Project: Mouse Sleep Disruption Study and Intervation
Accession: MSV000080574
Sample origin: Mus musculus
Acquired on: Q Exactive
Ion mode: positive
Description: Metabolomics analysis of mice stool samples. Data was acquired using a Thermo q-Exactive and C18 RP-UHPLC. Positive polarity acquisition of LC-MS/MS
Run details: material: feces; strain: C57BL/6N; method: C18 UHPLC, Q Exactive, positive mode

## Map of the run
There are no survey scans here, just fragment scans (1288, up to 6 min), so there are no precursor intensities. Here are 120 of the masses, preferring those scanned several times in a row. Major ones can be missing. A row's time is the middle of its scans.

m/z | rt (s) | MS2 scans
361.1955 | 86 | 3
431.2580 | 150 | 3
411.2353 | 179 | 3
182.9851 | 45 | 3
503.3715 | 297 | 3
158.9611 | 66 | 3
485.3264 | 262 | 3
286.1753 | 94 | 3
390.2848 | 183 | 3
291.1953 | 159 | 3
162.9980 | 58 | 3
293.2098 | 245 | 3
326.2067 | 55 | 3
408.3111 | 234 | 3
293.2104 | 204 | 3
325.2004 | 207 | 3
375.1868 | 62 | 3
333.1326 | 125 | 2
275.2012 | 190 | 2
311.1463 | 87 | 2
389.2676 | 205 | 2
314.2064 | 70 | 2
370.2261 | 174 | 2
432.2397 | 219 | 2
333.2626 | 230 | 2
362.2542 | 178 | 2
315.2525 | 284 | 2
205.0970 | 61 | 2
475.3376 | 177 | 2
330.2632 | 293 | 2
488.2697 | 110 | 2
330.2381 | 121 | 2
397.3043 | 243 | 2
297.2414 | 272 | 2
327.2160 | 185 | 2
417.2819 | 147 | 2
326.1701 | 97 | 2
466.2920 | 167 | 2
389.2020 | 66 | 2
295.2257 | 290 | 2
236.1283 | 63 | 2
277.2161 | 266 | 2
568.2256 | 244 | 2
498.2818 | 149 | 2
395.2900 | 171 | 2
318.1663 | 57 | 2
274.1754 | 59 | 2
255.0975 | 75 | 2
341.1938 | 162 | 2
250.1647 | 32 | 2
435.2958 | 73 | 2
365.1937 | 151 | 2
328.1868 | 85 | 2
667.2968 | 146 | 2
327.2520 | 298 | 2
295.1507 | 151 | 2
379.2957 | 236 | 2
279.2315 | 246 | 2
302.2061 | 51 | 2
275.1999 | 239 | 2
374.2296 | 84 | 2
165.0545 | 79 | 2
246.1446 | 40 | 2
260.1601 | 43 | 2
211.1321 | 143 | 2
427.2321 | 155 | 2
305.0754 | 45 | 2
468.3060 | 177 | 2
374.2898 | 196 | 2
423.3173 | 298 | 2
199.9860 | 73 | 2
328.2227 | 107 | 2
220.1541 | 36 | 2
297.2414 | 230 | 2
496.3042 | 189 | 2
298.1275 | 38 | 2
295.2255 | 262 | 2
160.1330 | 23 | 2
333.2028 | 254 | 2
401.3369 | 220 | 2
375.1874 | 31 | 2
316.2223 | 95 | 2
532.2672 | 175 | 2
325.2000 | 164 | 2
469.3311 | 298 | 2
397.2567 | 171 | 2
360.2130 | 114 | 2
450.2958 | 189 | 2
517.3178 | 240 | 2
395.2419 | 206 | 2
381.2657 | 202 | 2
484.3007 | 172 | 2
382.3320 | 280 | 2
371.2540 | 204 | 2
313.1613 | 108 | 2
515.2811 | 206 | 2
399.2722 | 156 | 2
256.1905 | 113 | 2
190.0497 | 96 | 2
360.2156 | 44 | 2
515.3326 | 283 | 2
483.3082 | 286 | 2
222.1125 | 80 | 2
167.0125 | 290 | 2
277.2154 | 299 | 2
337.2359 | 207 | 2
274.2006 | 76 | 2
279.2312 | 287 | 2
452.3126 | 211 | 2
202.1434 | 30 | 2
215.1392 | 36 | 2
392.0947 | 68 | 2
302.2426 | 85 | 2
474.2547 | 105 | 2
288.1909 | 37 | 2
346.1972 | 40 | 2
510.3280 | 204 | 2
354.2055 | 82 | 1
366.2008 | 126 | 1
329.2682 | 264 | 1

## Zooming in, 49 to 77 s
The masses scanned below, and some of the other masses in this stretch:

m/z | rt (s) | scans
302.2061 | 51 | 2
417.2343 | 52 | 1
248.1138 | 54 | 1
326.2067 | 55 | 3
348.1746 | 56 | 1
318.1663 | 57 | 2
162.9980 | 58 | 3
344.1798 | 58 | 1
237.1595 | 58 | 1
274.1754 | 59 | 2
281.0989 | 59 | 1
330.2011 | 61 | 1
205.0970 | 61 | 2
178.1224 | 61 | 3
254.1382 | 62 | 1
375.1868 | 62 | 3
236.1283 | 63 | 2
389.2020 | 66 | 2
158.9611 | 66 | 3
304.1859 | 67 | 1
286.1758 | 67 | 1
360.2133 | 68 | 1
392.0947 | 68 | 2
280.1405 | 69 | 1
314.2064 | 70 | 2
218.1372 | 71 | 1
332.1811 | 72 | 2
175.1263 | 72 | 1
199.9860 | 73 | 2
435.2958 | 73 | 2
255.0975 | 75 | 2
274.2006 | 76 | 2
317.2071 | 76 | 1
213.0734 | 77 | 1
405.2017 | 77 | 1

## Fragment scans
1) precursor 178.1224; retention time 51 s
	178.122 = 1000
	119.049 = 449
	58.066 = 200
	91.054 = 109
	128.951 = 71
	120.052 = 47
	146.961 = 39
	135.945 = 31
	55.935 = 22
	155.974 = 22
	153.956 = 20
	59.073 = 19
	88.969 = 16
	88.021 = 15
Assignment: The ion is C11H16NO+. Possibly formed in the source. Confidence 1.00.
Peak assignments:
- 58.066 C3H8N+
- 91.054 C7H7+ loss of C4H9NO
- 119.049 C8H7O+ loss of C3H9N
- 178.122 precursor

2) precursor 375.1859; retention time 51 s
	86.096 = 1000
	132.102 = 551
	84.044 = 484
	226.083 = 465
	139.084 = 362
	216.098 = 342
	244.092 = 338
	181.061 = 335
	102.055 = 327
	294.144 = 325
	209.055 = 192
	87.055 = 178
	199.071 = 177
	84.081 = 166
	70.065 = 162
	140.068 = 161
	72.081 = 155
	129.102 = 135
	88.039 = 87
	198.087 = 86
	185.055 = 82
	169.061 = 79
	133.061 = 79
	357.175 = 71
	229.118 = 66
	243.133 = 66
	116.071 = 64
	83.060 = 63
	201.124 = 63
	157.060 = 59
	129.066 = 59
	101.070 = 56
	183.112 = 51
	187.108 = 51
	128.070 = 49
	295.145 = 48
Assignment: C15H27N4O7+; most likely C15H26N4O7 as [M+H]+. No structure assigned. Confidence 0.96.
Chance of each structure for C15H26N4O7 [M+H]+:
- Asn-Glu-Ile, CCC(C)C(NC(=O)C(CCC(=O)O)NC(=O)C(N)CC(N)=O)C(=O)O: 9%
- Asn-Glu-Leu, CC(C)CC(NC(=O)C(CCC(=O)O)NC(=O)C(N)CC(N)=O)C(=O)O: 6%
- not listed: 85%
Peak assignments:
- 70.065 C4H8N+
- 72.081 C4H10N+
- 83.060 C4H7N2+
- 84.044 C4H6NO+
- 84.081 C5H10N+
- 86.096 C5H12N+
- 87.055 C3H7N2O+
- 88.039 C3H6NO2+
- 101.070 C4H9N2O+
- 102.055 C4H8NO2+
- 116.071 C5H10NO2+
- 128.070 C6H10NO2+
- 129.066 C5H9N2O2+
- 129.102 C6H13N2O+
- 132.102 C6H14NO2+
- 133.061 C4H9N2O3+
- 157.060 C6H9N2O3+
- 169.061 C7H9N2O3+
- 181.061 C8H9N2O3+
- 183.112 C9H15N2O2+
- 185.055 C7H9N2O4+
- 187.108 C8H15N2O3+
- 198.087 C8H12N3O3+
- 199.071 C8H11N2O4+
- 201.124 C9H17N2O3+
- 216.098 C8H14N3O4+
- 226.083 C9H12N3O4+
- 229.118 C10H17N2O4+
- 243.133 C11H19N2O4+
- 244.092 C9H14N3O5+
- 294.144 C14H20N3O4+
- 357.175 C15H25N4O6+ loss of H2O

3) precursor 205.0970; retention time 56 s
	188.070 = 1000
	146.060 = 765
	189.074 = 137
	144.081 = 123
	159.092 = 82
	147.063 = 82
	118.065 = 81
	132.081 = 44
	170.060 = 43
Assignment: [M+H]+, C11H12N2O2, NC(Cc1c[nH]c2ccccc12)C(=O)O, Tryptophan [level 2] Alternative with the same formula: O=C(O)CNCc1c[nH]c2ccccc12. Class: Indoles and derivatives.
Peak assignments:
- 118.065 C8H8N+ loss of C3H5NO2
- 132.081 C9H10N+ loss of C2H3NO2
- 144.081 C10H10N+ loss of CH3NO2
- 146.060 C9H8NO+ loss of C2H5NO
- 159.092 C10H11N2+ loss of CH2O2
- 170.060 C11H8NO+ loss of H2O + NH3
- 188.070 C11H10NO2+ loss of NH3

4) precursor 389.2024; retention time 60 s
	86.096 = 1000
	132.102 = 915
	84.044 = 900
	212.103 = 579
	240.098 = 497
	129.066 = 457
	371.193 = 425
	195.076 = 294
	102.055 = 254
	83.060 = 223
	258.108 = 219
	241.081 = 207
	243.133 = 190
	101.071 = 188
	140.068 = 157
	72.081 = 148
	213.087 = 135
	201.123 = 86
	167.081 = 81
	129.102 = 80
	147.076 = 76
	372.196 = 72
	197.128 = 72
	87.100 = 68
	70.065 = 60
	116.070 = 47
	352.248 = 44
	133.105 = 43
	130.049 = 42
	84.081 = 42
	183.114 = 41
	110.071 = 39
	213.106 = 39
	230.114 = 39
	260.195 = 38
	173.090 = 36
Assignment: C16H29N4O7+; most likely C16H28N4O7 as [M+H]+. No structure assigned. Confidence 0.99. Class: Carboxylic acids and derivatives.
Chance of each structure for C16H28N4O7 [M+H]+:
- Gln-Glu-Leu, CC(C)CC(NC(=O)C(CCC(=O)O)NC(=O)C(N)CCC(N)=O)C(=O)O: 34%
- Gln-Glu-Ile, CCC(C)C(NC(=O)C(CCC(=O)O)NC(=O)C(N)CCC(N)=O)C(=O)O: 9%
- Glu-Gln-Leu, CC(C)CC(NC(=O)C(CCC(N)=O)NC(=O)C(N)CCC(=O)O)C(=O)O: 8%
- not listed: 49%
Peak assignments:
- 70.065 C4H8N+
- 72.081 C4H10N+
- 83.060 C4H7N2+
- 84.044 C4H6NO+
- 84.081 C5H10N+
- 86.096 C5H12N+
- 101.071 C4H9N2O+
- 102.055 C4H8NO2+
- 116.070 C5H10NO2+
- 129.066 C5H9N2O2+
- 129.102 C6H13N2O+
- 130.049 C5H8NO3+
- 132.102 C6H14NO2+
- 147.076 C5H11N2O3+
- 167.081 C8H11N2O2+
- 183.114 C9H15N2O2+
- 195.076 C9H11N2O3+
- 197.128 C10H17N2O2+
- 201.123 C9H17N2O3+
- 212.103 C9H14N3O3+
- 213.087 C9H13N2O4+
- 240.098 C10H14N3O4+
- 241.081 C10H13N2O5+
- 243.133 C11H19N2O4+
- 258.108 C10H16N3O5+
- 371.193 C16H27N4O6+ loss of H2O

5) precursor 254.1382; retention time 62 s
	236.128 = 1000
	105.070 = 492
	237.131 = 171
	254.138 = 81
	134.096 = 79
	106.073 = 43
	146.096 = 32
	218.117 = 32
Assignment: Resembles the [M+H]+ spectrum of a known compound (OCC(O)C(O)C(O)CNCCc1ccccc1, m/z 256.1543); the precursor differs by -H2. (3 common, 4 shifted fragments) Formula C13H19NO4, [M+H]+. Reads as two fewer hydrogens (one more ring or double bond). The link is tentative.
Peak assignments:
- 105.070 C8H9+
- 134.096 C9H12N+
- 146.096 C10H12N+
- 218.117 C13H16NO2+ loss of 2 H2O
- 236.128 C13H18NO3+ loss of H2O
- 254.138 precursor

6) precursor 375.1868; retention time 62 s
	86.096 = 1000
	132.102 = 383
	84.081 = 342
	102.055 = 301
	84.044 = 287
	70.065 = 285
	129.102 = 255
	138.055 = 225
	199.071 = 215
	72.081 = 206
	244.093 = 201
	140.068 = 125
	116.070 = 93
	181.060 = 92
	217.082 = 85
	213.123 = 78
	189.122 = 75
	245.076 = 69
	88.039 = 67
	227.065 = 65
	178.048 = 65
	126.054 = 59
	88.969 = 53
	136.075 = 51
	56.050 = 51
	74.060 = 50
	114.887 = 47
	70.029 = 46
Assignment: C15H27N4O7+; most likely C15H26N4O7 as [M+H]+. No structure assigned. Confidence 0.90.
Peak assignments:
- 56.050 C3H6N+
- 70.029 C3H4NO+
- 70.065 C4H8N+
- 72.081 C4H10N+
- 74.060 C3H8NO+
- 84.044 C4H6NO+
- 84.081 C5H10N+
- 86.096 C5H12N+
- 88.039 C3H6NO2+
- 102.055 C4H8NO2+
- 116.070 C5H10NO2+
- 126.054 C6H8NO2+
- 129.102 C6H13N2O+
- 132.102 C6H14NO2+
- 136.075 C8H10NO+
- 138.055 C7H8NO2+
- 181.060 C8H9N2O3+
- 189.122 C8H17N2O3+
- 199.071 C8H11N2O4+
- 213.123 C10H17N2O3+
- 217.082 C8H13N2O5+
- 227.065 C9H11N2O5+
- 244.093 C9H14N3O5+
- 245.076 C9H13N2O6+

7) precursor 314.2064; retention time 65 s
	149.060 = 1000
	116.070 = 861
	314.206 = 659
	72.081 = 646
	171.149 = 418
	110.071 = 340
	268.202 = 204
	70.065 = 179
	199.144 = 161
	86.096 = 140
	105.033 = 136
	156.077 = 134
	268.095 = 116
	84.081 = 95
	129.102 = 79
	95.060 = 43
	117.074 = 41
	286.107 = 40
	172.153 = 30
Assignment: C15H28N3O4+; most likely C15H27N3O4 as [M+H]+. No structure assigned. Confidence 0.97.
Chance of each structure for C15H27N3O4 [M+H]+:
- Val-Val-Pro, CC(C)C(N)C(=O)NC(C(=O)N1CCCC1C(=O)O)C(C)C: 28%
- not listed: 72%
Peak assignments:
- 70.065 C4H8N+
- 72.081 C4H10N+
- 84.081 C5H10N+
- 86.096 C5H12N+
- 95.060 C5H7N2+
- 105.033 C7H5O+
- 110.071 C5H8N3+
- 116.070 C5H10NO2+
- 129.102 C6H13N2O+
- 149.060 C9H9O2+
- 156.077 C6H10N3O2+
- 171.149 C9H19N2O+
- 199.144 C10H19N2O2+
- 268.202 C14H26N3O2+ loss of CH2O2
- 314.206 precursor

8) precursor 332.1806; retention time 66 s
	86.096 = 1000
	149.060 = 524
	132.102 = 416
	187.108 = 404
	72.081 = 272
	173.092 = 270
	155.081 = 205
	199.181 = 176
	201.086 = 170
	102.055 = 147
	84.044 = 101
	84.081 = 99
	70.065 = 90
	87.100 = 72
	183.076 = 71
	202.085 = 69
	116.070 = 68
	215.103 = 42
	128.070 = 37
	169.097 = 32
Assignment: C14H26N3O6+; most likely C14H25N3O6 as [M+H]+. No structure assigned. Confidence 0.99.
Peak assignments:
- 70.065 C4H8N+
- 72.081 C4H10N+
- 84.044 C4H6NO+
- 84.081 C5H10N+
- 86.096 C5H12N+
- 102.055 C4H8NO2+
- 116.070 C5H10NO2+
- 132.102 C6H14NO2+
- 149.060 C9H9O2+
- 155.081 C7H11N2O2+
- 173.092 C7H13N2O3+
- 183.076 C8H11N2O3+
- 187.108 C8H15N2O3+
- 199.181 C11H23N2O+
- 201.086 C8H13N2O4+
- 202.085 C12H12NO2+
- 215.103 C9H15N2O4+

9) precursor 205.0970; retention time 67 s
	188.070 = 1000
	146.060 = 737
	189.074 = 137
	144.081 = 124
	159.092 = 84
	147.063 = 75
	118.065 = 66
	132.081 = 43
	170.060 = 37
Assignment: Level 2: Tryptophan | C11H12N2O2 | [M+H]+ | NC(Cc1c[nH]c2ccccc12)C(=O)O The spectrum does not separate it from O=C(O)CNCc1c[nH]c2ccccc12. (Organoheterocyclic compounds > Indoles and derivatives).
Peak assignments:
- 118.065 C8H8N+ loss of C3H5NO2
- 132.081 C9H10N+ loss of C2H3NO2
- 144.081 C10H10N+ loss of CH3NO2
- 146.060 C9H8NO+ loss of C2H5NO
- 159.092 C10H11N2+ loss of CH2O2
- 170.060 C11H8NO+ loss of H2O + NH3
- 188.070 C11H10NO2+ loss of NH3

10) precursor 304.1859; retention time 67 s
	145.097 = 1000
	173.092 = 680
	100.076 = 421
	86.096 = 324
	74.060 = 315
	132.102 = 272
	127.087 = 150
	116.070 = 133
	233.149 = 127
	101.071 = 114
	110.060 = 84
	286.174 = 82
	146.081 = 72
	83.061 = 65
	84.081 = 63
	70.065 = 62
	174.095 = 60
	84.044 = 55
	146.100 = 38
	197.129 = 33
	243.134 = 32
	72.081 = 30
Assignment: C13H26N3O5+; most likely C13H25N3O5 as [M+H]+. No structure assigned. Confidence 0.99. Class: Polypeptides.
Chance of each structure for C13H25N3O5 [M+H]+:
- Ala-Thr-Leu, CC(C)CC(NC(=O)C(NC(=O)C(C)N)C(C)O)C(=O)O: 11%
- Thr-Ala-Leu, CC(C)CC(NC(=O)C(C)NC(=O)C(N)C(C)O)C(=O)O: 6%
- Ala-Thr-Ile, CCC(C)C(NC(=O)C(NC(=O)C(C)N)C(C)O)C(=O)O: 4%
- not listed: 79%
Peak assignments:
- 70.065 C4H8N+
- 74.060 C3H8NO+
- 83.061 C4H7N2+
- 84.044 C4H6NO+
- 84.081 C5H10N+
- 86.096 C5H12N+
- 100.076 C5H10NO+
- 101.071 C4H9N2O+
- 110.060 C6H8NO+
- 116.070 C5H10NO2+
- 127.087 C6H11N2O+
- 132.102 C6H14NO2+
- 145.097 C6H13N2O2+
- 146.081 C6H12NO3+
- 173.092 C7H13N2O3+
- 233.149 C10H21N2O4+ loss of C3H5NO
- 286.174 C13H24N3O4+ loss of H2O

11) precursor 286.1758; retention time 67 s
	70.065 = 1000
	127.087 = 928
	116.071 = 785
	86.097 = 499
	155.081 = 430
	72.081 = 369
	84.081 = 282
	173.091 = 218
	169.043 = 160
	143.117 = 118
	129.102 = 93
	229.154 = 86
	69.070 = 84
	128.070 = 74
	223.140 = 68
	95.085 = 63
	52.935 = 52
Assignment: Comes out with scan 10, and together they fit one molecule, C13H25N3O5, as [M+H]+ there and [M+H-H2O]+ here. So this ion is probably C13H24N3O4+.
Chance of each structure for C13H23N3O4 [M+H]+:
- Gly-Pro-Ile, CCC(C)C(NC(=O)C1CCCN1C(=O)CN)C(=O)O: 15%
- Gly-Pro-Leu, CC(C)CC(NC(=O)C1CCCN1C(=O)CN)C(=O)O: 10%
- not listed: 75%
Peak assignments:
- 69.070 C5H9+
- 70.065 C4H8N+
- 72.081 C4H10N+
- 84.081 C5H10N+
- 86.097 C5H12N+
- 95.085 C7H11+
- 116.071 C5H10NO2+
- 127.087 C6H11N2O+
- 128.070 C6H10NO2+
- 129.102 C6H13N2O+
- 143.117 C7H15N2O+
- 155.081 C7H11N2O2+
- 173.091 C7H13N2O3+
- 229.154 C11H21N2O3+ loss of C2H3NO

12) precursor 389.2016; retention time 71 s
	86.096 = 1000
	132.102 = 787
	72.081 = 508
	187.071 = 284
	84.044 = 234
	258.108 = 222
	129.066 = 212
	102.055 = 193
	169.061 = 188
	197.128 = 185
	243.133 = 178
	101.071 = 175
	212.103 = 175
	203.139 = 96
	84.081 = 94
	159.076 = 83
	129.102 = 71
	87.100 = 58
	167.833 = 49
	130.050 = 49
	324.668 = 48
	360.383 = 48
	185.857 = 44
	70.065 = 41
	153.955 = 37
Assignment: C16H29N4O7+; most likely C16H28N4O7 as [M+H]+. No structure assigned. Confidence 0.96.
Peak assignments:
- 70.065 C4H8N+
- 72.081 C4H10N+
- 84.044 C4H6NO+
- 84.081 C5H10N+
- 86.096 C5H12N+
- 101.071 C4H9N2O+
- 102.055 C4H8NO2+
- 129.066 C5H9N2O2+
- 129.102 C6H13N2O+
- 130.050 C5H8NO3+
- 132.102 C6H14NO2+
- 159.076 C6H11N2O3+
- 169.061 C7H9N2O3+
- 187.071 C7H11N2O4+
- 197.128 C10H17N2O2+
- 203.139 C9H19N2O3+
- 212.103 C9H14N3O3+
- 243.133 C11H19N2O4+
- 258.108 C10H16N3O5+

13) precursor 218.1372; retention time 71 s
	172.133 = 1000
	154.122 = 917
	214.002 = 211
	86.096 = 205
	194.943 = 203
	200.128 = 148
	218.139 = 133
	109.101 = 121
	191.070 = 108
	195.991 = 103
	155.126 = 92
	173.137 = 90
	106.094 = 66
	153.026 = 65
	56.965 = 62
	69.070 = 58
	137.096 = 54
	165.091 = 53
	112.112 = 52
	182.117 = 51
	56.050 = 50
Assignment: The ion is C10H20NO4+. Confidence 1.00. Class: Carboxylic acids and derivatives.
Peak assignments:
- 56.050 C3H6N+
- 69.070 C5H9+
- 86.096 C5H12N+
- 109.101 C8H13+
- 112.112 C7H14N+
- 137.096 C9H13O+
- 154.122 C9H16NO+ loss of CH2O2 + H2O
- 165.091 C10H13O2+ loss of 2 H2O + NH3
- 172.133 C9H18NO2+ loss of CH2O2
- 182.117 C10H16NO2+ loss of 2 H2O
- 200.128 C10H18NO3+ loss of H2O
- 218.139 precursor

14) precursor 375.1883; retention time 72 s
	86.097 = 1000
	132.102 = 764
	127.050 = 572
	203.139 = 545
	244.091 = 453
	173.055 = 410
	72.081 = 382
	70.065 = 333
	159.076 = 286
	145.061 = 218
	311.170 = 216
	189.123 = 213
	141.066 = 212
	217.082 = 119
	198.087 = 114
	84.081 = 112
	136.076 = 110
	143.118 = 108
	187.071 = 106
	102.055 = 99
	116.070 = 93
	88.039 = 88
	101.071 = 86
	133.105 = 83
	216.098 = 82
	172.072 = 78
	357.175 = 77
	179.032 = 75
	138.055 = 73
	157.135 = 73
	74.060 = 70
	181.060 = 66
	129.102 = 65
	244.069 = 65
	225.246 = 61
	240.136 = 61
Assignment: C15H27N4O7+; most likely C15H26N4O7 as [M+H]+. No structure assigned. Confidence 0.98.
Peak assignments:
- 70.065 C4H8N+
- 72.081 C4H10N+
- 74.060 C3H8NO+
- 84.081 C5H10N+
- 86.097 C5H12N+
- 88.039 C3H6NO2+
- 101.071 C4H9N2O+
- 102.055 C4H8NO2+
- 116.070 C5H10NO2+
- 127.050 C5H7N2O2+
- 129.102 C6H13N2O+
- 132.102 C6H14NO2+
- 136.076 C8H10NO+
- 138.055 C7H8NO2+
- 141.066 C6H9N2O2+
- 143.118 C7H15N2O+
- 145.061 C5H9N2O3+
- 157.135 C8H17N2O+
- 159.076 C6H11N2O3+
- 172.072 C6H10N3O3+
- 173.055 C6H9N2O4+
- 181.060 C8H9N2O3+
- 187.071 C7H11N2O4+
- 189.123 C8H17N2O3+
- 198.087 C8H12N3O3+
- 203.139 C9H19N2O3+
- 216.098 C8H14N3O4+
- 217.082 C8H13N2O5+
- 244.091 C9H14N3O5+
- 311.170 C14H23N4O4+ loss of CH2O2 + H2O
- 357.175 C15H25N4O6+ loss of H2O

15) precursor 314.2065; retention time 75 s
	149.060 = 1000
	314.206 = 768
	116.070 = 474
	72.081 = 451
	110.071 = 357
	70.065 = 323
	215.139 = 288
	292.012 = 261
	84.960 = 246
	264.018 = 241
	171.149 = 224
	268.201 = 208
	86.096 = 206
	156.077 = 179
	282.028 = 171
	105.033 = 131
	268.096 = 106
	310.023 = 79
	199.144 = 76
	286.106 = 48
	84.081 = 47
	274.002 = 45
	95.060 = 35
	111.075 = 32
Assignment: C15H28N3O4+; most likely C15H27N3O4 as [M+H]+. No structure assigned. Confidence 0.90.
Chance of each structure for C15H27N3O4 [M+H]+:
- Val-Val-Pro, CC(C)C(N)C(=O)NC(C(=O)N1CCCC1C(=O)O)C(C)C: 27%
- not listed: 73%
Peak assignments:
- 70.065 C4H8N+
- 72.081 C4H10N+
- 84.081 C5H10N+
- 86.096 C5H12N+
- 105.033 C7H5O+
- 110.071 C5H8N3+
- 116.070 C5H10NO2+
- 149.060 C9H9O2+
- 156.077 C6H10N3O2+
- 171.149 C9H19N2O+
- 199.144 C10H19N2O2+
- 215.139 C10H19N2O3+ loss of C5H9NO
- 268.201 C14H26N3O2+ loss of CH2O2
- 314.206 precursor

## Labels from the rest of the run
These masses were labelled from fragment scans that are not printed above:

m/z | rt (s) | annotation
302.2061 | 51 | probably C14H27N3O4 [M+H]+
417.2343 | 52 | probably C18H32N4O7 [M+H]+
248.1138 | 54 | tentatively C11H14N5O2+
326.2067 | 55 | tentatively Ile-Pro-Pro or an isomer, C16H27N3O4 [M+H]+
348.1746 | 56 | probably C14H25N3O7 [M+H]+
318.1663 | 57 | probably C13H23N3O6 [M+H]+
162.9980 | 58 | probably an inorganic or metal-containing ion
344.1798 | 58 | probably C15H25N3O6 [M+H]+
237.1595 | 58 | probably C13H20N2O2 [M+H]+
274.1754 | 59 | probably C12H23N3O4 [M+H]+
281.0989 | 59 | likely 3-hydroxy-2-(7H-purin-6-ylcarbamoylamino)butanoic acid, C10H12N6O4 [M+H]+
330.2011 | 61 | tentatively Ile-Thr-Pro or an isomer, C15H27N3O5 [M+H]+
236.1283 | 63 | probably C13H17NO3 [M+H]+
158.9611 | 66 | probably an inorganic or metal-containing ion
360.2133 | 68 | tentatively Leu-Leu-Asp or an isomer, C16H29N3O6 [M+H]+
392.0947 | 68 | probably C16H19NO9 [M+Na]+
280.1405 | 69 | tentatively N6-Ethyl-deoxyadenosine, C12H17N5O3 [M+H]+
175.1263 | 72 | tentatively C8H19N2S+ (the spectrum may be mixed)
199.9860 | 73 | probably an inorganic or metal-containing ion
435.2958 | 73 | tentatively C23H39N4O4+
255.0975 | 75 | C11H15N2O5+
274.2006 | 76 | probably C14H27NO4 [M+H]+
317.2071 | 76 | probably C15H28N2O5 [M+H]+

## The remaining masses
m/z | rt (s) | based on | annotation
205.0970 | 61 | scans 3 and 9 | putatively Tryptophan or an isomer, C11H12N2O2 [M+H]+
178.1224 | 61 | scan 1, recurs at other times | C11H16NO+ (perhaps background, or a peak's tail)
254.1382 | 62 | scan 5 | probably C13H19NO4 [M+H]+
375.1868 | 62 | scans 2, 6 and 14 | probably C15H26N4O7 [M+H]+
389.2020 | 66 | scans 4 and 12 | probably C16H28N4O7 [M+H]+
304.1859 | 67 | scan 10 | probably C13H25N3O5 [M+H]+
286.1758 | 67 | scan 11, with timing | probably [M+H-H2O]+ of the molecule that gives 304.1859 (C13H25N3O5)
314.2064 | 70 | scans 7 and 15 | probably C15H27N3O4 [M+H]+
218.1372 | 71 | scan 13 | C10H20NO4+
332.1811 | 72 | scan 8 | probably C14H25N3O6 [M+H]+
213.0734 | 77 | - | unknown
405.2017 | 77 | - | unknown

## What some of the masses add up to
- At 67 s, 2 masses probably come from one molecule, C13H25N3O5: 304.1859 [M+H]+ and 286.1758 [M+H-H2O]+.